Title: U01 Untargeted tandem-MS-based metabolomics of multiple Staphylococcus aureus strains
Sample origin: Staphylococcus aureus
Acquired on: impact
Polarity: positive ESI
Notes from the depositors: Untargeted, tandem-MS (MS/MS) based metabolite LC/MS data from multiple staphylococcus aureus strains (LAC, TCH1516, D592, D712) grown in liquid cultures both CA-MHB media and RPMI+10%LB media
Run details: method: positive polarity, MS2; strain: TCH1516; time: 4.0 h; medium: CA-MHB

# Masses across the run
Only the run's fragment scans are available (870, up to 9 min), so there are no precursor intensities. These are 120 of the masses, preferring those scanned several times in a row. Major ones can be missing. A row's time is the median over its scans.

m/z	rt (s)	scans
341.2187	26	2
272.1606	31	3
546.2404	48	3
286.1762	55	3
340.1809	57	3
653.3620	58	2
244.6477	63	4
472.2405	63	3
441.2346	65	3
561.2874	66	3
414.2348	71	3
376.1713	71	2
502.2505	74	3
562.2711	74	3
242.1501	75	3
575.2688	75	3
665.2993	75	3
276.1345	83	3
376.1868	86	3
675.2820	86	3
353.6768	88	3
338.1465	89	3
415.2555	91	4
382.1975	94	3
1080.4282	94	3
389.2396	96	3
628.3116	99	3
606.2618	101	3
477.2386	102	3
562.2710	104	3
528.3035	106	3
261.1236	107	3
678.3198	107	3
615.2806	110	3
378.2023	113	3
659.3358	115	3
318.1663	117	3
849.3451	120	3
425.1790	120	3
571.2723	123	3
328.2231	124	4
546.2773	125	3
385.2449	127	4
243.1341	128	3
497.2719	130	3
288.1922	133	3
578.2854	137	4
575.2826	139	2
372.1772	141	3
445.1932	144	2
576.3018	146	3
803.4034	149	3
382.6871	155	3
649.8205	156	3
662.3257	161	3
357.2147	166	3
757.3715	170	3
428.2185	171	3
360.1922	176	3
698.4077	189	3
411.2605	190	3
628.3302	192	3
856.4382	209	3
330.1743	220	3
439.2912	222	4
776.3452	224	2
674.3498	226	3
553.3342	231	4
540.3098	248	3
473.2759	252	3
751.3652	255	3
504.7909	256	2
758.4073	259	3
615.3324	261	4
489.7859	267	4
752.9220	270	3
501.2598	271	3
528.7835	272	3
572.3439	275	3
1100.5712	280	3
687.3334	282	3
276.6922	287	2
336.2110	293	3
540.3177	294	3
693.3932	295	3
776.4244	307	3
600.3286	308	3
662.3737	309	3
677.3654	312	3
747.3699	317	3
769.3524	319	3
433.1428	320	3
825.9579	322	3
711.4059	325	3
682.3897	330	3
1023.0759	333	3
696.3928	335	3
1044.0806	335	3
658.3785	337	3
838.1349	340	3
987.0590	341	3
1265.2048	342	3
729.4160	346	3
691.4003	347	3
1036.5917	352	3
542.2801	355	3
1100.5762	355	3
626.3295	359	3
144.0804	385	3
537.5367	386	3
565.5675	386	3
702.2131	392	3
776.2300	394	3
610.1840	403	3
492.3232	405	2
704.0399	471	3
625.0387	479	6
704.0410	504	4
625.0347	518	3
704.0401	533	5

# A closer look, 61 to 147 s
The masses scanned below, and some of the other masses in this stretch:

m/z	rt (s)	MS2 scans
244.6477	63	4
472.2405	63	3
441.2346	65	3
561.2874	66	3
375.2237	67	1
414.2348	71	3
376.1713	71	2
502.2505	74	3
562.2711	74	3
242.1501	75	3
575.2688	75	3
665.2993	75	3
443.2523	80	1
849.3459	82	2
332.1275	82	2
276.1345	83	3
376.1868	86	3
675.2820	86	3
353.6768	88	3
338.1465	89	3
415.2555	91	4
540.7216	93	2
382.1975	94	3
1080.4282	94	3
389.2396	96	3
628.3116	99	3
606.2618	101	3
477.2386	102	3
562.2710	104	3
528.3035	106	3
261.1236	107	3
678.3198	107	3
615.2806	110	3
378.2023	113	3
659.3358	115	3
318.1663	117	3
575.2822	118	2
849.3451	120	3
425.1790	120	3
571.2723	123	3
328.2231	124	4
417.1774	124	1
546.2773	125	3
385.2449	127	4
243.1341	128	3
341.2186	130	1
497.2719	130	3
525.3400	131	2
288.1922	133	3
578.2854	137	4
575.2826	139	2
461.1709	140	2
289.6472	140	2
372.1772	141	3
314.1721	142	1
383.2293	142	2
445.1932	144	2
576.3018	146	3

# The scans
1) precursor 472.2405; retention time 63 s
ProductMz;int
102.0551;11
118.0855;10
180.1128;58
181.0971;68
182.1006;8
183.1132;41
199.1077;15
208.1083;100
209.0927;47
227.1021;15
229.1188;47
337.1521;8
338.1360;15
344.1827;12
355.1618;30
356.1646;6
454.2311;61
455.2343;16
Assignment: Ion C20H34N5O8+, likely [M+H]+ of C20H33N5O8; structure open.
Ranked candidates for C20H33N5O8 [M+H]+: CC(C)C(NC(=O)C(CCC(=O)O)NC(=O)C1CCCN1C(=O)C(N)CCC(N)=O)C(=O)O (in silico), p=0.13; CC(C)C(NC(=O)C(CCC(=O)O)NC(=O)C(CCC(N)=O)NC(=O)C1CCCN1)C(=O)O (in silico), p=0.03; not listed, p=0.84
Assigned peaks: 454.2311: C20H32N5O7+ loss of H2O; 355.1618: C15H23N4O6+; 344.1827: C15H26N3O6+; 338.1360: C15H20N3O6+; 337.1521: C15H21N4O5+; 229.1188: C10H17N2O4+; 227.1021: C10H15N2O4+; 209.0927: C10H13N2O3+; 208.1083: C10H14N3O2+; 199.1077: C9H15N2O3+; 183.1132: C9H15N2O2+; 181.0971: C9H13N2O2+; 180.1128: C9H14N3O+; 118.0855: C5H12NO2+; 102.0551: C4H8NO2+

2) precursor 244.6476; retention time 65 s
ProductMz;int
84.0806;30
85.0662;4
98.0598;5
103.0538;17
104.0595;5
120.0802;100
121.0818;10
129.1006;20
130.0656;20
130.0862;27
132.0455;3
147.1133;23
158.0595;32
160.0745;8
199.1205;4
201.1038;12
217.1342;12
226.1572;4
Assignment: No confident formula. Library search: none.

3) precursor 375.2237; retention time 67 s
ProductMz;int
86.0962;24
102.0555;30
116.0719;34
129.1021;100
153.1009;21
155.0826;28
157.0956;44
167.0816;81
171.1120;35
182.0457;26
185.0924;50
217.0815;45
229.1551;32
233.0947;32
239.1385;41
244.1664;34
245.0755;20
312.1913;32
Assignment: Ion C16H31N4O6+, likely [M+H]+ of C16H30N4O6; structure open. A better scan would help confirm this.
Assigned peaks: 312.1913: C15H26N3O4+ loss of CH5NO2; 245.0755: C9H13N2O6+; 244.1664: C11H22N3O3+; 239.1385: C12H19N2O3+; 229.1551: C11H21N2O3+; 217.0815: C8H13N2O5+; 185.0924: C8H13N2O3+; 182.0457: C8H8NO4+; 171.1120: C8H15N2O2+; 167.0816: C8H11N2O2+; 155.0826: C7H11N2O2+; 153.1009: C8H13N2O+; 129.1021: C6H13N2O+; 116.0719: C5H10NO2+; 102.0555: C4H8NO2+; 86.0962: C5H12N+

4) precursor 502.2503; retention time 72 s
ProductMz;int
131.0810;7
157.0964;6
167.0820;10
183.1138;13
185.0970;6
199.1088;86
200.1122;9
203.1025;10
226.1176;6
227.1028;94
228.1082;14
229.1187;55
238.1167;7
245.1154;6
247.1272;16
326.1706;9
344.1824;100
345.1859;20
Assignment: Ion C21H36N5O9+, likely [M+H]+ of C21H35N5O9; structure open.
Ranked candidates for C21H35N5O9 [M+H]+: CC(N)C(=O)NC(CO)C(=O)N1CCCC1C(=O)NC(CCC(=O)O)C(=O)NC(C(=O)O)C(C)C (in silico), p=0.10; not listed, p=0.90
Assigned peaks: 326.1706: C15H24N3O5+; 238.1167: C11H16N3O3+; 229.1187: C10H17N2O4+; 227.1028: C10H15N2O4+; 226.1176: C10H16N3O3+; 203.1025: C8H15N2O4+; 199.1088: C9H15N2O3+; 185.0970: C13H13O+; 183.1138: C9H15N2O2+; 167.0820: C8H11N2O2+; 157.0964: C7H13N2O2+; 131.0810: C5H11N2O2+

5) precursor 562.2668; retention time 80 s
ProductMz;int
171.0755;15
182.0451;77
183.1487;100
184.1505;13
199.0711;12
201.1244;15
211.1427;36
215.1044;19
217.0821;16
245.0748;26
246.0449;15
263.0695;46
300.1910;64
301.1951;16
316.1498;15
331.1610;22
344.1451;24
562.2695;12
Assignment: Ion C23H40N5O11+, likely [M+H]+ of C23H39N5O11; structure open. A better scan would help confirm this.
Assigned peaks: 562.2695: C23H40N5O11+ precursor; 344.1451: C14H22N3O7+; 316.1498: C13H22N3O6+; 300.1910: C14H26N3O4+; 217.0821: C8H13N2O5+; 201.1244: C9H17N2O3+; 199.0711: C8H11N2O4+; 183.1487: C10H19N2O+; 171.0755: C7H11N2O3+

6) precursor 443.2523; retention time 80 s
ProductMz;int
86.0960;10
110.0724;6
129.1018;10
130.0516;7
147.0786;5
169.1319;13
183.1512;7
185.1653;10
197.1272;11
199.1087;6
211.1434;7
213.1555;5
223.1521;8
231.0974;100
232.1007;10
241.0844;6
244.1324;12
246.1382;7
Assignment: Ion C20H35N4O7+, likely [M+H]+ of C20H34N4O7; structure open. A better scan would help confirm this.
Assigned peaks: 231.0974: C9H15N2O5+; 211.1434: C11H19N2O2+; 199.1087: C9H15N2O3+; 197.1272: C10H17N2O2+; 185.1653: C10H21N2O+; 169.1319: C9H17N2O+; 129.1018: C6H13N2O+; 86.0960: C5H12N+

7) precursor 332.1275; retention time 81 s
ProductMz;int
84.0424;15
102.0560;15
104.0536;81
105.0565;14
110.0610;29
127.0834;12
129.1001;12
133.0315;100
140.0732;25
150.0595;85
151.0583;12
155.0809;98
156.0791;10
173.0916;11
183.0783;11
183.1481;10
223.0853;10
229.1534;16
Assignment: Ion C13H22N3O5S+, likely [M+H]+ of C13H21N3O5S; structure open.
Assigned peaks: 229.1534: C11H21N2O3+; 183.1481: C10H19N2O+; 183.0783: C5H15N2O3S+; 173.0916: C7H13N2O3+; 155.0809: C7H11N2O2+; 151.0583: C9H11S+; 150.0595: C5H12NO2S+; 133.0315: C5H9O2S+; 110.0610: C6H8NO+; 104.0536: C4H10NS+; 102.0560: C4H8NO2+

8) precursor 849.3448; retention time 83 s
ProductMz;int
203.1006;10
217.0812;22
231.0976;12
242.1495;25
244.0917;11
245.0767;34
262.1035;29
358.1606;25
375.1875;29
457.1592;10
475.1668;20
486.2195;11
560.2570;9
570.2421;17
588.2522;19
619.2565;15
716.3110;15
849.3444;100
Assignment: Ion formula probably C33H53N8O18+.
Assigned peaks: 849.3444: C33H53N8O18+ precursor; 244.0917: C9H14N3O5+; 242.1495: C11H20N3O3+

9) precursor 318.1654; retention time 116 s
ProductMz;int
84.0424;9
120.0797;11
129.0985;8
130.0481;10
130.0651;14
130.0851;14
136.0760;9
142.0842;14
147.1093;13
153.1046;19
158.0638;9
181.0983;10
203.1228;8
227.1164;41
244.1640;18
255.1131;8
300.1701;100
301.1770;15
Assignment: Ion formula probably C13H24N3O6+. A better scan would help confirm this. Some main peaks are unassigned, so the spectrum may be mixed.

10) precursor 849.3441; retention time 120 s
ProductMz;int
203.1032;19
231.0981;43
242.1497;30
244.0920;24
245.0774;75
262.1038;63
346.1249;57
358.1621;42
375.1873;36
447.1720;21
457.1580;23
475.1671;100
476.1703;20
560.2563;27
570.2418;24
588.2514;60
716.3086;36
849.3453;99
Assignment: Ion formula probably C33H53N8O18+.
Assigned peaks: 849.3453: C33H53N8O18+ precursor; 242.1497: C11H20N3O3+

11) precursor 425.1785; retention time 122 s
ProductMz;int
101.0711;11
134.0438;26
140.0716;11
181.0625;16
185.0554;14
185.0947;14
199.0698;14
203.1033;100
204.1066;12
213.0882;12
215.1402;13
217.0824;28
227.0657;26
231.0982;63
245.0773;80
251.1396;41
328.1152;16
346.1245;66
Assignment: Losses from the precursor: C12H20O10 to 101.0711. Small ions: 140.0716 C7H10NO2+, 101.0711 C4H9N2O+. No confident formula. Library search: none.

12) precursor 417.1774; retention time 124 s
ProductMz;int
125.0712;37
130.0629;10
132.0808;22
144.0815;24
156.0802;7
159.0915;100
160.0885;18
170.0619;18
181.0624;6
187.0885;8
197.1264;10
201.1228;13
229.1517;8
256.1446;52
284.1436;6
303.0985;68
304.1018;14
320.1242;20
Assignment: [M+H]+ of C20H24N4O6; probably O=C(O)CC(NC(=O)C(Cc1c[nH]c2ccccc12)NC(=O)C1CCCN1)C(=O)O or a near isomer.
Assigned peaks: 320.1242: C15H18N3O5+ loss of C5H7NO; 303.0985: C15H15N2O5+; 256.1446: C15H18N3O+; 201.1228: C9H17N2O3+; 159.0915: C10H11N2+; 156.0802: C11H10N+; 144.0815: C10H10N+; 132.0808: C9H10N+; 125.0712: C6H9N2O+

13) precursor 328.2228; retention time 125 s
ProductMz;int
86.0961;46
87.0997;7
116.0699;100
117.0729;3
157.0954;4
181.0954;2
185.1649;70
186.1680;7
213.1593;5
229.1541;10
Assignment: Ion C16H30N3O4+, likely [M+H]+ of C16H29N3O4; structure open. Class: Carboxylic acids and derivatives.
Ranked candidates for C16H29N3O4 [M+H]+: Val-Leu-Pro, CC(C)CC(NC(=O)C(N)C(C)C)C(=O)N1CCCC1C(=O)O, p=0.29; Val-Ile-Pro, CCC(C)C(NC(=O)C(N)C(C)C)C(=O)N1CCCC1C(=O)O, p=0.14; Ile-Val-Pro, CCC(C)C(N)C(=O)NC(C(=O)N1CCCC1C(=O)O)C(C)C, p=0.06; Leu-Val-Pro, CC(C)CC(N)C(=O)NC(C(=O)N1CCCC1C(=O)O)C(C)C, p=0.05; not listed, p=0.46
Assigned peaks: 229.1541: C11H21N2O3+ loss of C5H9NO; 213.1593: C11H21N2O2+; 185.1649: C10H21N2O+; 116.0699: C5H10NO2+; 86.0961: C5H12N+

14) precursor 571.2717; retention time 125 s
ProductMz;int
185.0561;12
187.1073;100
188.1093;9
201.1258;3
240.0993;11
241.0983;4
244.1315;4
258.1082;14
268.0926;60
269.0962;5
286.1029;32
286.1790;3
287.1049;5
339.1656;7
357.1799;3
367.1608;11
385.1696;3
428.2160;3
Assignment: Ion C24H39N6O10+, likely [M+H]+ of C24H38N6O10; structure open.
Assigned peaks: 286.1029: C11H16N3O6+; 268.0926: C11H14N3O5+; 258.1082: C10H16N3O5+; 187.1073: C8H15N2O3+

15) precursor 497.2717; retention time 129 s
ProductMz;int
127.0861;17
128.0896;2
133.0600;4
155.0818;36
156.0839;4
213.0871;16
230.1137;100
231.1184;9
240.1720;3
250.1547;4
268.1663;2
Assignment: [M+H]+ of C22H36N6O7; a weak lead is CCC(C)C(NC(=O)C1CCCN1C(=O)CN)C(=O)N1CCCC1C(=O)NC(CC(N)=O)C(=O)O or something close to it. Class: Polypeptides.
Assigned peaks: 230.1137: C9H16N3O4+; 155.0818: C7H11N2O2+; 133.0600: C4H9N2O3+; 127.0861: C6H11N2O+

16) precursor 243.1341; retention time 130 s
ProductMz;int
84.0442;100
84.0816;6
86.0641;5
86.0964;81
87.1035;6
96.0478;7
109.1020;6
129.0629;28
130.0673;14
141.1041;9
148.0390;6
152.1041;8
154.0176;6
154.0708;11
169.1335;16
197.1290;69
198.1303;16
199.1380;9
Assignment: Ion C11H19N2O4+, likely [M+H]+ of C11H18N2O4; structure open. Class: Carboxylic acids and derivatives.
Ranked candidates for C11H18N2O4 [M+H]+: Pyroglutamylleucine, CC(C)CC(NC(=O)C1CCC(=O)N1)C(=O)O, p=0.10; 2-[(5-oxopyrrolidine-2-carbonyl)amino]hexanoic acid, CCCCC(NC(=O)C1CCC(=O)N1)C(=O)O, p=0.03; not listed, p=0.87
Assigned peaks: 197.1290: C10H17N2O2+ loss of CH2O2; 169.1335: C9H17N2O+ loss of C2H2O3; 148.0390: C8H6NO2+; 109.1020: C8H13+; 86.0964: C5H12N+; 84.0816: C5H10N+; 84.0442: C4H6NO+

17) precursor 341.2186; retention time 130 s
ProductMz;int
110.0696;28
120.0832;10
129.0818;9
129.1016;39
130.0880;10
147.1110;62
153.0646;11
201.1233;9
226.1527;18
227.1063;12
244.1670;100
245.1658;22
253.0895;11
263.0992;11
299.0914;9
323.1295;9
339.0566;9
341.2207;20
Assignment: Ion C16H29N4O4+, likely [M+H]+ of C16H28N4O4; structure open. A better scan would help confirm this.
Ranked candidates for C16H28N4O4 [M+H]+: prolylprolyllysine, NCCCCC(NC(=O)C1CCCN1C(=O)C1CCCN1)C(=O)O, p=0.14; not listed, p=0.86
Assigned peaks: 245.1658: C15H21N2O+; 201.1233: C9H17N2O3+; 153.0646: C7H9N2O2+; 129.1016: C6H13N2O+

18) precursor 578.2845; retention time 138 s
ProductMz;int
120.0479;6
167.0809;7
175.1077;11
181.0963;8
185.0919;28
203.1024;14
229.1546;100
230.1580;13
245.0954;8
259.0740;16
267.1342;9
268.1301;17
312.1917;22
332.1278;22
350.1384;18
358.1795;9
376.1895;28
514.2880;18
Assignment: Ion C24H44N5O9S+, likely [M+H]+ of C24H43N5O9S; structure open.
Assigned peaks: 376.1895: C16H30N3O5S+; 350.1384: C13H24N3O6S+; 332.1278: C13H22N3O5S+; 312.1917: C15H26N3O4+; 267.1342: C13H19N2O4+; 229.1546: C11H21N2O3+; 203.1024: C8H15N2O4+; 185.0919: C8H13N2O3+; 181.0963: C9H13N2O2+; 175.1077: C7H15N2O3+; 167.0809: C8H11N2O2+; 120.0479: C4H10NOS+

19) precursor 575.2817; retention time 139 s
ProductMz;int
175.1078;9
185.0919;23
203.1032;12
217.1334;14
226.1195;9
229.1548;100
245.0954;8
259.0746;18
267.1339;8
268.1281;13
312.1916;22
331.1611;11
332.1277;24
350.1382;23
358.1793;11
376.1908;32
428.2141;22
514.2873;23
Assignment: [M+H]+ of C27H38N6O8; a weak lead is NC(=O)CCC(NC(=O)C1CCCN1C(=O)C1CCCN1C(=O)C(N)Cc1ccccc1)C(=O)NC(CO)C(=O)O or something close to it. Class: Polypeptides.
Assigned peaks: 376.1908: C24H26NO3+; 358.1793: C24H24NO2+; 350.1382: C21H20NO4+; 331.1611: C13H23N4O6+; 312.1916: C15H26N3O4+; 268.1281: C12H18N3O4+; 245.0954: C18H13O+; 229.1548: C11H21N2O3+; 226.1195: C10H16N3O3+; 217.1334: C13H17N2O+; 185.0919: C8H13N2O3+; 175.1078: C7H15N2O3+

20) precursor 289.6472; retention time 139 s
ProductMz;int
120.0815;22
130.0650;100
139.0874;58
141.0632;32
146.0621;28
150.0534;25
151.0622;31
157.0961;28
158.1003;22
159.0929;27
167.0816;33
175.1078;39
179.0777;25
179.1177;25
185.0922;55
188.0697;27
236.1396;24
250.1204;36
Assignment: No confident formula. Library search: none.

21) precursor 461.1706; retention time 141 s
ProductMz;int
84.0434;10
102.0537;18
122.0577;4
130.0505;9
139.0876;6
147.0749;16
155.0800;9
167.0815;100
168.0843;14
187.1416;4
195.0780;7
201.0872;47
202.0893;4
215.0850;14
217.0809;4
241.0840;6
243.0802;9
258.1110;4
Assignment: Ion formula probably C18H29N4O8S+.
Assigned peaks: 201.0872: C8H13N2O4+; 195.0780: C6H15N2O3S+; 167.0815: C8H11N2O2+; 155.0800: C7H11N2O2+; 147.0749: C5H11N2O3+; 139.0876: C7H11N2O+; 130.0505: C5H8NO3+; 84.0434: C4H6NO+

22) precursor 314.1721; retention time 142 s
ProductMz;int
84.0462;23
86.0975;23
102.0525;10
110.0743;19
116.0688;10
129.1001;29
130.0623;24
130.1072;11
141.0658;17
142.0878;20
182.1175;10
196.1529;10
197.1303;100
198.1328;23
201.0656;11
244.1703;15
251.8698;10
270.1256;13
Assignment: Ion formula probably C19H24NO3+. The call may need more than this one scan. Some main peaks are unassigned, so the spectrum may be mixed.

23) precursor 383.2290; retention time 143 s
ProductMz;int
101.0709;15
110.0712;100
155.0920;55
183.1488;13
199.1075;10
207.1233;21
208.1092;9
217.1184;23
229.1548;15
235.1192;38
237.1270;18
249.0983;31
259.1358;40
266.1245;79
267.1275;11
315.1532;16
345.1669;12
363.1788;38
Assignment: Ion C18H31N4O5+, likely [M+H]+ of C18H30N4O5; structure open. Class: Polypeptides. A better scan would help confirm this.
Ranked candidates for C18H30N4O5 [M+H]+: CC(C)CC(NC(=O)C1CCCN1C(=O)CNC(=O)C1CCCN1)C(=O)O (in silico), p=0.05; CCC(C)C(NC(=O)C1CCCN1C(=O)CNC(=O)C1CCCN1)C(=O)O (in silico), p=0.05; not listed, p=0.90
Assigned peaks: 235.1192: C11H15N4O2+; 229.1548: C11H21N2O3+; 217.1184: C9H17N2O4+; 199.1075: C9H15N2O3+; 183.1488: C10H19N2O+; 155.0920: C6H11N4O+; 110.0712: C5H8N3+; 101.0709: C4H9N2O+

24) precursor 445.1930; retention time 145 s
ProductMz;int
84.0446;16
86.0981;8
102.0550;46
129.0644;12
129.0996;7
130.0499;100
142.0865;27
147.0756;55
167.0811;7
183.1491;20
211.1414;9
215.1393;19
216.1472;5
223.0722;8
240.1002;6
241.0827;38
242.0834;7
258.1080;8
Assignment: Small ions: 147.0756 C5H11N2O3+, 130.0499 C5H8NO3+, 102.0550 C4H8NO2+, 84.0446 C4H6NO+. Possible markers: 84.0446 (glutamate or glutamine fragment). No confident formula. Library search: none.

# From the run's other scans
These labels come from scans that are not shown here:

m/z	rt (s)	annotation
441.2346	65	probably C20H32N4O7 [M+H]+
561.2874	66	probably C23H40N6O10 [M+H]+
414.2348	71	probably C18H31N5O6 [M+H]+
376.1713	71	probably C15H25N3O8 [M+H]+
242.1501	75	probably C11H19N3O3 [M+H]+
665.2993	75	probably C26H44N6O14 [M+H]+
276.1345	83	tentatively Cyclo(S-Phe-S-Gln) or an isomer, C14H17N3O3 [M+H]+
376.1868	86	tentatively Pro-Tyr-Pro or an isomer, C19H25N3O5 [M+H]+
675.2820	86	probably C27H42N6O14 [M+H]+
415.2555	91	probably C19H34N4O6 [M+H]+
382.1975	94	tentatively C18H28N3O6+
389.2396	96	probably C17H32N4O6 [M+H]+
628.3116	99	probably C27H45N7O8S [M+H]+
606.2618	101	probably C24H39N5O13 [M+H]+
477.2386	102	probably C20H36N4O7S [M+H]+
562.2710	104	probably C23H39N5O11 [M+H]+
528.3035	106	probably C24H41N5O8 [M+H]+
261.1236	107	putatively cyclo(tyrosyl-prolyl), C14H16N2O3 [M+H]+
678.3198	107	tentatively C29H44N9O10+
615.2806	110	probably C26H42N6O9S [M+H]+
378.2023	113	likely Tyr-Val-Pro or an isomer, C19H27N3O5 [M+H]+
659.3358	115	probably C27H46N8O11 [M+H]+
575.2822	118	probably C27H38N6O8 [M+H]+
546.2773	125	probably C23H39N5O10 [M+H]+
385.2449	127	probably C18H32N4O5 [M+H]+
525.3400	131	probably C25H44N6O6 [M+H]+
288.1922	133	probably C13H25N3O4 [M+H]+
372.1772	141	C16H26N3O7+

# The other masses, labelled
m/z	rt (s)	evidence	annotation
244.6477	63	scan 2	unknown
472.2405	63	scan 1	probably C20H33N5O8 [M+H]+
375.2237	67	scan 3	probably C16H30N4O6 [M+H]+
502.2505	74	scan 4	probably C21H35N5O9 [M+H]+
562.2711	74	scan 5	probably C23H39N5O11 [M+H]+
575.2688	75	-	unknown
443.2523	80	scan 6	probably C20H34N4O7 [M+H]+
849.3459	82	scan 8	tentatively C33H53N8O18+
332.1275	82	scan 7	probably C13H21N3O5S [M+H]+
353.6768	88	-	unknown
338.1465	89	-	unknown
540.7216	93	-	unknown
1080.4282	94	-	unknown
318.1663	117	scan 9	tentatively C13H24N3O6+ (the spectrum may be mixed)
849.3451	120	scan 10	tentatively C33H53N8O18+
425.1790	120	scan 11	unknown
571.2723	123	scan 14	probably C24H38N6O10 [M+H]+
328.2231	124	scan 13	probably C16H29N3O4 [M+H]+
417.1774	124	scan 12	likely O=C(O)CC(NC(=O)C(Cc1c[nH]c2ccccc12)NC(=O)C1CCCN1)C(=O)O or an isomer, C20H24N4O6 [M+H]+
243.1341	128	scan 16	probably C11H18N2O4 [M+H]+
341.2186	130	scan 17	probably C16H28N4O4 [M+H]+
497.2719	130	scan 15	tentatively CCC(C)C(NC(=O)C1CCCN1C(=O)CN)C(=O)N1CCCC1C(=O)NC(CC(N)=O)C(=O)O or an isomer, C22H36N6O7 [M+H]+
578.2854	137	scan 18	probably C24H43N5O9S [M+H]+
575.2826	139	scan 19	tentatively NC(=O)CCC(NC(=O)C1CCCN1C(=O)C1CCCN1C(=O)C(N)Cc1ccccc1)C(=O)NC(CO)C(=O)O or an isomer, C27H38N6O8 [M+H]+
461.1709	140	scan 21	tentatively C18H29N4O8S+
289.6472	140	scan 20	unknown
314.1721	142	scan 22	tentatively C19H24NO3+ (the spectrum may be mixed)
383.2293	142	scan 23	probably C18H30N4O5 [M+H]+
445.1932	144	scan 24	unknown
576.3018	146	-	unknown